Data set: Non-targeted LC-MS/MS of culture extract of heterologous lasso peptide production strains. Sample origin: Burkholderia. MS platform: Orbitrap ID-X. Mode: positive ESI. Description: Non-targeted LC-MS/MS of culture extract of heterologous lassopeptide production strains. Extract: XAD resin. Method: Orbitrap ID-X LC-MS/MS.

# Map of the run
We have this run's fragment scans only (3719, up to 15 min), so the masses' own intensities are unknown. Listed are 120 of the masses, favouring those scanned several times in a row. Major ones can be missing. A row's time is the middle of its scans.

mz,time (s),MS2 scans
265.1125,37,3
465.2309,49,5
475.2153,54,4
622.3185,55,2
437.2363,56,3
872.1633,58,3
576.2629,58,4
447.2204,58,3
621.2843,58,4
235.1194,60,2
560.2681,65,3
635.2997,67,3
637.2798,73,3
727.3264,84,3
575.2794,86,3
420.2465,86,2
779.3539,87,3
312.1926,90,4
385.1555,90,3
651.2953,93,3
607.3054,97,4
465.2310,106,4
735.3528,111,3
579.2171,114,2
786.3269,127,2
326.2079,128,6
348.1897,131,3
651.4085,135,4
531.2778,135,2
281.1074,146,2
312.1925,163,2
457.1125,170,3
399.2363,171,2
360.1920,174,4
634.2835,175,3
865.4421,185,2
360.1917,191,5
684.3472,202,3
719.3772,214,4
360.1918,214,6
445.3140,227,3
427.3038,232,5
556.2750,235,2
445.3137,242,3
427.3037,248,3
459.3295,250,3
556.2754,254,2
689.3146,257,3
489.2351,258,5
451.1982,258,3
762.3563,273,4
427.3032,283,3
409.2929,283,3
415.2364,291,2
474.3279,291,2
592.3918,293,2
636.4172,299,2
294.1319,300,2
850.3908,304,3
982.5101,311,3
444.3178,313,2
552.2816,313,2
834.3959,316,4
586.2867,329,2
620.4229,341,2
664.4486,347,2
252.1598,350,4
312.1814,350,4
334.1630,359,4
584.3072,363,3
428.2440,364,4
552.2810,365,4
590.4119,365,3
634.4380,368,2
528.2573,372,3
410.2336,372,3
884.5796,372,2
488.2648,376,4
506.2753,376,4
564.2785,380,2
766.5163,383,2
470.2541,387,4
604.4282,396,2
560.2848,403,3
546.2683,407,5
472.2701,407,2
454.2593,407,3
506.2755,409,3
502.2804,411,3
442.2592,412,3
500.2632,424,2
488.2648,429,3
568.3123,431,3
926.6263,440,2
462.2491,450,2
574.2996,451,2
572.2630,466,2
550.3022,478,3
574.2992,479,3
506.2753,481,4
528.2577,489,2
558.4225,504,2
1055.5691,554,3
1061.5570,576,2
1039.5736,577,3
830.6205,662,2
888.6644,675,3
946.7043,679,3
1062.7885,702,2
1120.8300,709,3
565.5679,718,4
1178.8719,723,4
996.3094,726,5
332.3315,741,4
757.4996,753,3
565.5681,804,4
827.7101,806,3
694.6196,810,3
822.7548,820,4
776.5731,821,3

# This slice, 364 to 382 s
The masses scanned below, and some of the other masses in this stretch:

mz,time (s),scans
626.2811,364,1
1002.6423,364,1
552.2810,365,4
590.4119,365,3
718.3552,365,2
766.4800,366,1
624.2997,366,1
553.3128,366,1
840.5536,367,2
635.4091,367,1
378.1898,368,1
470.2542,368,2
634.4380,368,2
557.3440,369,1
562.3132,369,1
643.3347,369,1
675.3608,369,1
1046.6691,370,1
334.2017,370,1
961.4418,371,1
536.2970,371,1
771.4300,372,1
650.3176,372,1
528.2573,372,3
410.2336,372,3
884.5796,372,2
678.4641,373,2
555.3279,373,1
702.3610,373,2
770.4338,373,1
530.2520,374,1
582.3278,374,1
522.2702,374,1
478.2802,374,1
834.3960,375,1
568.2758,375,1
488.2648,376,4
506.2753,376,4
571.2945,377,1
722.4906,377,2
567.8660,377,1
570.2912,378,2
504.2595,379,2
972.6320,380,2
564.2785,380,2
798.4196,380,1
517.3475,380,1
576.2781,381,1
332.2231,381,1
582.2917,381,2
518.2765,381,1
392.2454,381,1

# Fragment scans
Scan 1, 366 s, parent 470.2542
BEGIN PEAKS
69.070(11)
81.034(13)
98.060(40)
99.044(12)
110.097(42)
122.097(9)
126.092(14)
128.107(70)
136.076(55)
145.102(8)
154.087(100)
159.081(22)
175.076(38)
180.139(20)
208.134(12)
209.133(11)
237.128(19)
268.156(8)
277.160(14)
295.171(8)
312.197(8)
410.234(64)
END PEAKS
Ion formula C27H36NO6+; adduct and structure open.
Assigned peaks: 69.070: C5H9+; 81.034: C5H5O+; 98.060: C5H8NO+; 99.044: C5H7O2+; 110.097: C7H12N+; 122.097: C8H12N+; 126.092: C7H12NO+; 128.107: C7H14NO+; 136.076: C8H10NO+; 145.102: C11H13+; 154.087: C8H12NO2+; 159.081: C11H11O+; 175.076: C11H11O2+; 180.139: C11H18NO+; 208.134: C12H18NO2+; 209.133: C16H17+; 237.128: C17H17O+; 277.160: C20H21O+ (loss of C7H15NO5); 295.171: C20H23O2+ (loss of C7H13NO4); 312.197: C20H26NO2+ (loss of C7H10O4); 410.234: C25H32NO4+ (loss of C2H4O2)

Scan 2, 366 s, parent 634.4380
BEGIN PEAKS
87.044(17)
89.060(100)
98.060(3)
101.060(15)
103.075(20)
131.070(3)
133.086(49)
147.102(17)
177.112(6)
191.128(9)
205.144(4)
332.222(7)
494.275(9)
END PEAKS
Likely formula C29H60O13 ([M+NH4]+, ion C29H64NO13+). Class: Organooxygen compounds.
Assigned peaks: 87.044: C4H7O2+; 89.060: C4H9O2+; 101.060: C5H9O2+; 103.075: C5H11O2+; 147.102: C7H15O3+; 177.112: C8H17O4+; 191.128: C9H19O4+; 205.144: C10H21O4+; 332.222: C20H30NO3+

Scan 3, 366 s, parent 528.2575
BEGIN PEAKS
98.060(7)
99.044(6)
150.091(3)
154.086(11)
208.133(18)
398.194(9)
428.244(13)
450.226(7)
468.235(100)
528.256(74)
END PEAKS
Likely formula C27H39NO8 ([M+Na]+, ion C27H39NNaO8+). Class: Fatty Acyls.
Ranked candidates for C27H39NO8 [M+Na]+: 0.14 CC(=O)OC(C)C=CC(=O)NC1CC(C)C(CC=C(C)C=CC2OC(C)(O)CC3(CO3)C2=O)OC1C (in silico); 0.05 CC(=O)OC(C)C=CC(=O)NC1CC(C)C(CC=C(C)C=CC2OC(CC=O)CC3(CO3)O2)OC1C; 0.03 CC(=O)OC(C)C=CC(=O)NC1CC(C)C(CC=C(C)C=CC2OC(C)=C(O)C3(CO3)C2O)OC1C (in silico); 0.78 none of these
Assigned peaks: 98.060: C5H8NO+; 99.044: C5H7O2+; 154.086: C8H12NO2+; 208.133: C12H18NO2+; 398.194: C21H29NNaO5+ (loss of C6H10O3); 428.244: C25H34NO5+ (loss of C2H5NaO3); 468.235: C25H35NNaO6+ (loss of C2H4O2); 528.256: C27H39NNaO8+ (precursor)

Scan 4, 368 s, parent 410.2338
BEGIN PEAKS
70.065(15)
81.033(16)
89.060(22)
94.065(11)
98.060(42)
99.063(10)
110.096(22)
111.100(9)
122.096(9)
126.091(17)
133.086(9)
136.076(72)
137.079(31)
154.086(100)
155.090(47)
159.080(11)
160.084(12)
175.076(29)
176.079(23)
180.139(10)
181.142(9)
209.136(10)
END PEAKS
Ion formula C25H32NO4+; adduct and structure open. Another ion of the same compound would help confirm this.
Assigned peaks: 70.065: C4H8N+; 81.033: C5H5O+; 94.065: C6H8N+; 98.060: C5H8NO+; 110.096: C7H12N+; 122.096: C8H12N+; 126.091: C7H12NO+; 136.076: C8H10NO+; 154.086: C8H12NO2+; 159.080: C11H11O+; 175.076: C11H11O2+; 180.139: C11H18NO+

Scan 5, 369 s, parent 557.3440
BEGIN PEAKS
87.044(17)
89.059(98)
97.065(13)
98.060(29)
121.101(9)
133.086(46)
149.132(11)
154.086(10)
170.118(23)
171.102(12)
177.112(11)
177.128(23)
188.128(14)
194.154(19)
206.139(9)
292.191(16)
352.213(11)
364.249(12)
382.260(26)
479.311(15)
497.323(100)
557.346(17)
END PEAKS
Best ion formula, uncertain: C28H49N2O9+.
Assigned peaks: 87.044: C4H7O2+; 89.059: C4H9O2+; 97.065: C6H9O+; 98.060: C5H8NO+; 121.101: C9H13+; 149.132: C11H17+; 154.086: C8H12NO2+; 170.118: C9H16NO2+; 171.102: C9H15O3+; 177.112: C8H17O4+; 177.128: C12H17O+; 188.128: C9H18NO3+; 194.154: C12H20NO+; 206.139: C9H20NO4+; 292.191: C17H26NO3+; 352.213: C19H30NO5+; 364.249: C21H34NO4+ (loss of C7H15NO5); 382.260: C21H36NO5+ (loss of C7H13NO4); 479.311: C26H43N2O6+ (loss of C2H6O3); 497.323: C26H45N2O7+ (loss of C2H4O2); 557.346: C28H49N2O9+ (precursor)

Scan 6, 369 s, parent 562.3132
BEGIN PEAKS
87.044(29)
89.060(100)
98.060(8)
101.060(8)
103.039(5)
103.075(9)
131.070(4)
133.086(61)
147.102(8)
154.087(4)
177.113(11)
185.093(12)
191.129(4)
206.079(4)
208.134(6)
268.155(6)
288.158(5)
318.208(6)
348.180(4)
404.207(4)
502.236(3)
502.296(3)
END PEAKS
Candidate ion formulas, none certain: C29H44N3O8+ 0.38. Fragments with one fitting formula: 147.102 C7H15O3+, 103.075 C5H11O2+, 101.060 C5H9O2+, 98.060 C5H8NO+, 89.060 C4H9O2+, 87.044 C4H7O2+. Commonly read as 89.060 (polyethylene glycol unit), though other structures fit.

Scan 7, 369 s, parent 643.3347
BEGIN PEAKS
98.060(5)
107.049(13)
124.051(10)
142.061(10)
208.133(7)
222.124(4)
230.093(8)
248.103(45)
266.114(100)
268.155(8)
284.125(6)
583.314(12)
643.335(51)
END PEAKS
Best ion formula, uncertain: C33H47N4O9+.
Assigned peaks: 98.060: C5H8NO+; 107.049: C7H7O+; 124.051: C5H6N3O+; 142.061: C5H8N3O2+; 208.133: C12H18NO2+; 230.093: C12H12N3O2+; 248.103: C12H14N3O3+; 266.114: C12H16N3O4+; 268.155: C14H22NO4+; 284.125: C12H18N3O5+; 583.314: C31H43N4O7+ (loss of C2H4O2); 643.335: C33H47N4O9+ (precursor)

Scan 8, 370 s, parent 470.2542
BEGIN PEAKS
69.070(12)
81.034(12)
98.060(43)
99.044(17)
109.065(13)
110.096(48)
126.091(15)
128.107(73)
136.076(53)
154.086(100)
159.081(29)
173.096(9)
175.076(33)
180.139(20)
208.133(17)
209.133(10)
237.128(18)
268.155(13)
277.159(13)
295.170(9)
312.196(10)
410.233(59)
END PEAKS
Ion formula C27H36NO6+; adduct and structure open.
Assigned peaks: 69.070: C5H9+; 81.034: C5H5O+; 98.060: C5H8NO+; 99.044: C5H7O2+; 109.065: C7H9O+; 110.096: C7H12N+; 126.091: C7H12NO+; 128.107: C7H14NO+; 136.076: C8H10NO+; 154.086: C8H12NO2+; 159.081: C11H11O+; 173.096: C12H13O+; 175.076: C11H11O2+; 180.139: C11H18NO+; 208.133: C12H18NO2+; 209.133: C16H17+; 237.128: C17H17O+; 268.155: C14H22NO4+; 277.159: C20H21O+ (loss of C7H15NO5); 295.170: C20H23O2+ (loss of C7H13NO4); 312.196: C20H26NO2+ (loss of C7H10O4); 410.233: C25H32NO4+ (loss of C2H4O2)

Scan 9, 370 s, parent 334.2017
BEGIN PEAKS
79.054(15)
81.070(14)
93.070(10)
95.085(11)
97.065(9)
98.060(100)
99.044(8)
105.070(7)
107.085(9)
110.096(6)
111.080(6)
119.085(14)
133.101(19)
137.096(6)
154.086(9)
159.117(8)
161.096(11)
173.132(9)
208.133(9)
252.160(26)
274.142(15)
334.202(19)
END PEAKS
Likely formula C19H27NO4 ([M+H]+, ion C19H28NO4+).
Assigned peaks: 79.054: C6H7+; 81.070: C6H9+; 93.070: C7H9+; 95.085: C7H11+; 97.065: C6H9O+; 98.060: C5H8NO+; 99.044: C5H7O2+; 105.070: C8H9+; 107.085: C8H11+; 110.096: C7H12N+; 111.080: C7H11O+; 119.085: C9H11+; 137.096: C9H13O+ (loss of C10H15NO3); 154.086: C8H12NO2+ (loss of C11H16O2); 159.117: C12H15+ (loss of C7H13NO4); 161.096: C11H13O+ (loss of C8H15NO3); 173.132: C13H17+ (loss of C6H11NO4); 208.133: C12H18NO2+ (loss of C7H10O2); 252.160: C14H22NO3+ (loss of C5H6O); 334.202: C19H28NO4+ (precursor)

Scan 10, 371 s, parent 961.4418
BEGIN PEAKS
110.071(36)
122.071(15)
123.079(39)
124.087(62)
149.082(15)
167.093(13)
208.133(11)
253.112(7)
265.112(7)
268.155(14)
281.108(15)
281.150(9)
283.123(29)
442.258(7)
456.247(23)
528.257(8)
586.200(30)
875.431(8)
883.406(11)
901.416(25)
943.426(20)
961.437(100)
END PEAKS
Fragments with one fitting formula: 167.093 C7H11N4O+, 149.082 C7H9N4+, 124.087 C6H10N3+, 122.071 C6H8N3+, 110.071 C5H8N3+. Commonly read as 110.071 (histidine immonium), though other structures fit.

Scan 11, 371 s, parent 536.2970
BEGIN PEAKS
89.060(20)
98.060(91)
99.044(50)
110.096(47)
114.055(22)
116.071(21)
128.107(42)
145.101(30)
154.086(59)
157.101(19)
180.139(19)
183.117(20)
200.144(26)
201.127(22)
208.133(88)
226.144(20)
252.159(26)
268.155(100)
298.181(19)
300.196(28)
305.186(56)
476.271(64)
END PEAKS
Candidate ion formulas, none certain: C27H42N3O8+ 0.41. Fragments with one fitting formula: 157.101 C12H13+, 154.086 C8H12NO2+, 145.101 C11H13+, 128.107 C7H14NO+, 116.071 C5H10NO2+, 114.055 C5H8NO2+, 110.096 C7H12N+, 99.044 C5H7O2+, 98.060 C5H8NO+, 89.060 C4H9O2+. Commonly read as 89.060 (polyethylene glycol unit), though other structures fit.

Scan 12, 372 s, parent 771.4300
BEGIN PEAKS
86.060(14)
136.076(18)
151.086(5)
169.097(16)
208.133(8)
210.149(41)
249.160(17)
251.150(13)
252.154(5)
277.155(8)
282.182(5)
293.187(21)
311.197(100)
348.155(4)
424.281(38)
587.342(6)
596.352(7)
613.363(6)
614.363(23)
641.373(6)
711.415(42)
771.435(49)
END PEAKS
Fragments with one fitting formula: 169.097 C8H13N2O2+, 136.076 C8H10NO+, 86.060 C4H8NO+. Commonly read as 136.076 (tyrosine immonium), though other structures fit.

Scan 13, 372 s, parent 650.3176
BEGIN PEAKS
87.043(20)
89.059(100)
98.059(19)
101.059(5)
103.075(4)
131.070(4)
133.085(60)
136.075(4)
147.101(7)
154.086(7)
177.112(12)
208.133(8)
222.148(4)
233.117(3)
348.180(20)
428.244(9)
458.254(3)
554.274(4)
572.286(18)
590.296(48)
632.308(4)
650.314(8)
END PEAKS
Likely formula C33H47NO12 ([M+H]+, ion C33H48NO12+). Class: Fluorenes.
Ranked candidates for C33H47NO12 [M+H]+: 0.50 O=C(O)COCCOCCOCCOCCOCCOCCOCCOCCNC(=O)OCC1c2ccccc2-c2ccccc21; 0.04 O=C(CO)OCCOCCOCCOCCOCCOCCOCCOCCNC(=O)OCC1c2ccccc2-c2ccccc21; 0.46 none of these
Assigned peaks: 87.043: C4H7O2+; 89.059: C4H9O2+; 98.059: C5H8NO+; 101.059: C5H9O2+; 103.075: C5H11O2+; 131.070: C6H11O3+; 136.075: C8H10NO+; 147.101: C7H15O3+; 154.086: C8H12NO2+; 177.112: C8H17O4+; 208.133: C12H18NO2+; 348.180: C19H26NO5+; 428.244: C25H34NO5+; 572.286: C31H42NO9+ (loss of C2H6O3); 590.296: C31H44NO10+ (loss of C2H4O2); 632.308: C33H46NO11+ (loss of H2O); 650.314: C33H48NO12+ (precursor)

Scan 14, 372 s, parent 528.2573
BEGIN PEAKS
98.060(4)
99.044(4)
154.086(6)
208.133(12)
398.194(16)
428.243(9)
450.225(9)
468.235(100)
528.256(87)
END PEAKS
Likely formula C27H39NO8 ([M+Na]+, ion C27H39NNaO8+). Class: Fatty Acyls.
Ranked candidates for C27H39NO8 [M+Na]+: 0.14 CC(=O)OC(C)C=CC(=O)NC1CC(C)C(CC=C(C)C=CC2OC(C)(O)CC3(CO3)C2=O)OC1C (in silico); 0.05 CC(=O)OC(C)C=CC(=O)NC1CC(C)C(CC=C(C)C=CC2OC(CC=O)CC3(CO3)O2)OC1C; 0.03 CC(=O)OC(C)C=CC(=O)NC1CC(C)C(CC=C(C)C=CC2OC(C)=C(O)C3(CO3)C2O)OC1C (in silico); 0.78 none of these
Assigned peaks: 98.060: C5H8NO+; 154.086: C8H12NO2+; 208.133: C12H18NO2+; 398.194: C21H29NNaO5+ (loss of C6H10O3); 428.243: C25H34NO5+ (loss of C2H5NaO3); 450.225: C25H33NNaO5+ (loss of C2H6O3); 468.235: C25H35NNaO6+ (loss of C2H4O2); 528.256: C27H39NNaO8+ (precursor)

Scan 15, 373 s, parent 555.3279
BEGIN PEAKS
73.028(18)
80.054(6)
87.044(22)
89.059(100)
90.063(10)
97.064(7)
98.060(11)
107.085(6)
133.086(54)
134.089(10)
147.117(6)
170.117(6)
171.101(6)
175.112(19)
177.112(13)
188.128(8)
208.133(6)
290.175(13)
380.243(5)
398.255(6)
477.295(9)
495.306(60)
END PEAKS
Best ion formula, uncertain: C28H47N2O9+. Another ion of the same compound would help confirm this.
Assigned peaks: 73.028: C3H5O2+; 87.044: C4H7O2+; 89.059: C4H9O2+; 97.064: C6H9O+; 98.060: C5H8NO+; 107.085: C8H11+; 147.117: C11H15+; 170.117: C9H16NO2+; 171.101: C9H15O3+; 175.112: C12H15O+; 177.112: C8H17O4+; 188.128: C9H18NO3+; 208.133: C12H18NO2+; 290.175: C17H24NO3+; 380.243: C21H34NO5+ (loss of C7H13NO4); 398.255: C21H36NO6+ (loss of C7H11NO3); 477.295: C26H41N2O6+ (loss of C2H6O3); 495.306: C26H43N2O7+ (loss of C2H4O2)

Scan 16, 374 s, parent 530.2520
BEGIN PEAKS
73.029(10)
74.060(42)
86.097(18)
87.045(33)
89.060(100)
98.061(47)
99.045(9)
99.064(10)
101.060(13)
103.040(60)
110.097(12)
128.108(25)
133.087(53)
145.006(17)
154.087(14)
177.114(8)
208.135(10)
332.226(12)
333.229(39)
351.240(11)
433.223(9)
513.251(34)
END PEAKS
Fragments with one fitting formula: 110.097 C7H12N+, 103.040 C4H7O3+, 101.060 C5H9O2+, 99.045 C5H7O2+, 98.061 C5H8NO+, 89.060 C4H9O2+, 87.045 C4H7O2+, 86.097 C5H12N+, 74.060 C3H8NO+, 73.029 C3H5O2+. Commonly read as 89.060 (polyethylene glycol unit), 86.097 (leucine or isoleucine immonium), though other structures fit.

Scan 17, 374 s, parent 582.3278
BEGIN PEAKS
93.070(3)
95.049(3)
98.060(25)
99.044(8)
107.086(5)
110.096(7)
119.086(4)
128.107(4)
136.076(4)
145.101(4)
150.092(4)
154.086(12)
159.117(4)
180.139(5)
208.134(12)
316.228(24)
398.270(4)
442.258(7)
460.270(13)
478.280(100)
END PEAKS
Best ion formula, uncertain: C30H48NO10+.
Assigned peaks: 98.060: C5H8NO+; 99.044: C5H7O2+; 107.086: C8H11+; 110.096: C7H12N+; 119.086: C9H11+; 150.092: C9H12NO+; 154.086: C8H12NO2+; 159.117: C12H15+; 180.139: C11H18NO+; 208.134: C12H18NO2+; 316.228: C20H30NO2+; 460.270: C26H38NO6+ (loss of C4H10O4); 478.280: C26H40NO7+ (loss of C4H8O3)

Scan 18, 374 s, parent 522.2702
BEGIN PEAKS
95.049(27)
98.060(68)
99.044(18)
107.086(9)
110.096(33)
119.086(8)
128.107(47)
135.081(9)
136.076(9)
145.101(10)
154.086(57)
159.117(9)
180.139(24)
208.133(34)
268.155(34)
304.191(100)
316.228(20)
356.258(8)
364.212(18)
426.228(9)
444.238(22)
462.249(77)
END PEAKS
Likely formula C27H39NO9 ([M+H]+, ion C27H40NO9+).
Assigned peaks: 95.049: C6H7O+; 98.060: C5H8NO+; 99.044: C5H7O2+; 107.086: C8H11+; 110.096: C7H12N+; 119.086: C9H11+; 128.107: C7H14NO+; 135.081: C9H11O+; 136.076: C8H10NO+; 145.101: C11H13+; 154.086: C8H12NO2+; 159.117: C12H15+; 180.139: C11H18NO+; 208.133: C12H18NO2+; 268.155: C14H22NO4+; 304.191: C18H26NO3+; 316.228: C20H30NO2+; 356.258: C23H34NO2+ (loss of C4H6O7); 364.212: C20H30NO5+ (loss of C7H10O4); 426.228: C25H32NO5+; 444.238: C25H34NO6+ (loss of C2H6O3); 462.249: C25H36NO7+ (loss of C2H4O2)

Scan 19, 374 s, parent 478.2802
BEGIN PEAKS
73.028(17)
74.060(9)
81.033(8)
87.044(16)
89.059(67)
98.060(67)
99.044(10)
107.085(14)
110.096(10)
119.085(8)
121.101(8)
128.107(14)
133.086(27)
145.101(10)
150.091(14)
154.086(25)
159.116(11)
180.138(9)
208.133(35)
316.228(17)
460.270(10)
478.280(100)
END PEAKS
Ion formula C26H40NO7+; adduct and structure open.
Assigned peaks: 73.028: C3H5O2+; 74.060: C3H8NO+; 81.033: C5H5O+; 87.044: C4H7O2+; 98.060: C5H8NO+; 99.044: C5H7O2+; 107.085: C8H11+; 110.096: C7H12N+; 119.085: C9H11+; 121.101: C9H13+; 128.107: C7H14NO+; 145.101: C11H13+; 150.091: C9H12NO+; 154.086: C8H12NO2+; 159.116: C12H15+; 180.138: C11H18NO+; 208.133: C12H18NO2+; 316.228: C20H30NO2+ (loss of C6H10O5); 460.270: C26H38NO6+ (loss of H2O); 478.280: C26H40NO7+ (precursor)

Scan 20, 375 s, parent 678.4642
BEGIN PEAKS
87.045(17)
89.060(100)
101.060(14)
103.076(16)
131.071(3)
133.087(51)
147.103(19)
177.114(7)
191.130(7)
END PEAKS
Likely formula C31H64O14 ([M+NH4]+, ion C31H68NO14+). Class: Organooxygen compounds.
Assigned peaks: 87.045: C4H7O2+; 89.060: C4H9O2+; 101.060: C5H9O2+; 103.076: C5H11O2+

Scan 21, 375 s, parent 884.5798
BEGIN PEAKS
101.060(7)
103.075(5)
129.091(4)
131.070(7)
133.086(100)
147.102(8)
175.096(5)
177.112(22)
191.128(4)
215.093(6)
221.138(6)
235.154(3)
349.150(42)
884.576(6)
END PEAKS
Fragments with one fitting formula: 147.102 C7H15O3+, 131.070 C6H11O3+, 103.075 C5H11O2+, 101.060 C5H9O2+.

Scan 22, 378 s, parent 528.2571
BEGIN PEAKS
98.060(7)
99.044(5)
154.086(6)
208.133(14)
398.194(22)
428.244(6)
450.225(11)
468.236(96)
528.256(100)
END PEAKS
Likely formula C27H39NO8 ([M+Na]+, ion C27H39NNaO8+).
Assigned peaks: 98.060: C5H8NO+; 99.044: C5H7O2+; 154.086: C8H12NO2+; 208.133: C12H18NO2+; 398.194: C21H29NNaO5+ (loss of C6H10O3); 428.244: C25H34NO5+ (loss of C2H5NaO3); 450.225: C25H33NNaO5+ (loss of C2H6O3); 468.236: C25H35NNaO6+ (loss of C2H4O2); 528.256: C27H39NNaO8+ (precursor)

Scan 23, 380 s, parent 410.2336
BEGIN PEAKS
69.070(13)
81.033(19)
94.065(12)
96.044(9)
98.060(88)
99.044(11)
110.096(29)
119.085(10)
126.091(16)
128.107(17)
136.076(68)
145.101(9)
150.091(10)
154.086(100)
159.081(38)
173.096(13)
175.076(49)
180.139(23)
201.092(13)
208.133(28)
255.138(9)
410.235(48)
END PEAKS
The ion is best explained as C25H32NO4+.
Assigned peaks: 69.070: C5H9+; 81.033: C5H5O+; 94.065: C6H8N+; 96.044: C5H6NO+; 98.060: C5H8NO+; 99.044: C5H7O2+; 110.096: C7H12N+; 119.085: C9H11+; 126.091: C7H12NO+; 128.107: C7H14NO+; 136.076: C8H10NO+; 145.101: C11H13+; 150.091: C9H12NO+; 154.086: C8H12NO2+; 159.081: C11H11O+; 173.096: C12H13O+; 175.076: C11H11O2+; 180.139: C11H18NO+; 201.092: C13H13O2+; 208.133: C12H18NO2+; 255.138: C17H19O2+ (loss of C8H13NO2); 410.235: C25H32NO4+ (precursor)

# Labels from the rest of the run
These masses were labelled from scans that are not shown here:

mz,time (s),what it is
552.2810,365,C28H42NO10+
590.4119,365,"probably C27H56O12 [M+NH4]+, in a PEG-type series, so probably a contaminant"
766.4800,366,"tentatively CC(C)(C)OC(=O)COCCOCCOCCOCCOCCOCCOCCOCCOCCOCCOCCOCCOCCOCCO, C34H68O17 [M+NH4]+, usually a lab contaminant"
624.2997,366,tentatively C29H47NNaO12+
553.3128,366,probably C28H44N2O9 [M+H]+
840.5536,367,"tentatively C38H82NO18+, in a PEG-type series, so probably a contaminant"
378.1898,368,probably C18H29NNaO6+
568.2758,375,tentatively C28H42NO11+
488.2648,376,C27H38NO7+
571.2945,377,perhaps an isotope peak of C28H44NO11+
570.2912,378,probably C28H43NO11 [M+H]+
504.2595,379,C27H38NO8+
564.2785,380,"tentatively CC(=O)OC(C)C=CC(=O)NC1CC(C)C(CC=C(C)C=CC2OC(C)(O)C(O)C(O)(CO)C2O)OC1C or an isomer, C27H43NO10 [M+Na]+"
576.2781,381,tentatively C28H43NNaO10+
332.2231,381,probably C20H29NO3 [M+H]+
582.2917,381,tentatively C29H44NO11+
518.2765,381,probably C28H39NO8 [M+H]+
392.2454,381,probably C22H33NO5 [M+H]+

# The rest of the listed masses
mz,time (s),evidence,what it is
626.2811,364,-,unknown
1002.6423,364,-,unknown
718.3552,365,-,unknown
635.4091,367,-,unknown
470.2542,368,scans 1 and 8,C27H36NO6+
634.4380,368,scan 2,"probably C29H60O13 [M+NH4]+, in a PEG-type series, so probably a contaminant"
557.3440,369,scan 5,tentatively C28H49N2O9+
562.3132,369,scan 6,unknown
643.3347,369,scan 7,tentatively C33H47N4O9+
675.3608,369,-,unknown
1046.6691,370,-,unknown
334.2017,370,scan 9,probably C19H27NO4 [M+H]+
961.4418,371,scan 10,unknown
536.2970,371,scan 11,unknown
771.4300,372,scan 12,unknown
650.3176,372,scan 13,probably C33H47NO12 [M+H]+
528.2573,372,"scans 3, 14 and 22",probably C27H39NO8 [M+Na]+
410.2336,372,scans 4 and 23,probably C25H32NO4+
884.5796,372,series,"likely a PEG-type polymer or detergent, one of a series with steps of C2H4O"
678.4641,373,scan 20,"probably C31H64O14 [M+NH4]+, in a PEG-type series, so probably a contaminant"
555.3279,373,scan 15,tentatively C28H47N2O9+
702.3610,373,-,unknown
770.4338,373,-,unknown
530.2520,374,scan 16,unknown
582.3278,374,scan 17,tentatively C30H48NO10+
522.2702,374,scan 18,probably C27H39NO9 [M+H]+
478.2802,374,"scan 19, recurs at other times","C26H40NO7+ (perhaps background, or a peak's tail)"
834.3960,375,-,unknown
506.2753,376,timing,probably [M+H]+ of the molecule that gives 528.2573 (C27H39NO8)
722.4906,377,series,"likely a PEG-type polymer or detergent, one of a series with steps of C2H4O"
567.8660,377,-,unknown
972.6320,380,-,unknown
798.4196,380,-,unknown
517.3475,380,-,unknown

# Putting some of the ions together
- At 372 s, 2 masses probably come from one molecule, C27H39NO8: 528.2573 [M+Na]+ and 506.2753 [M+H]+.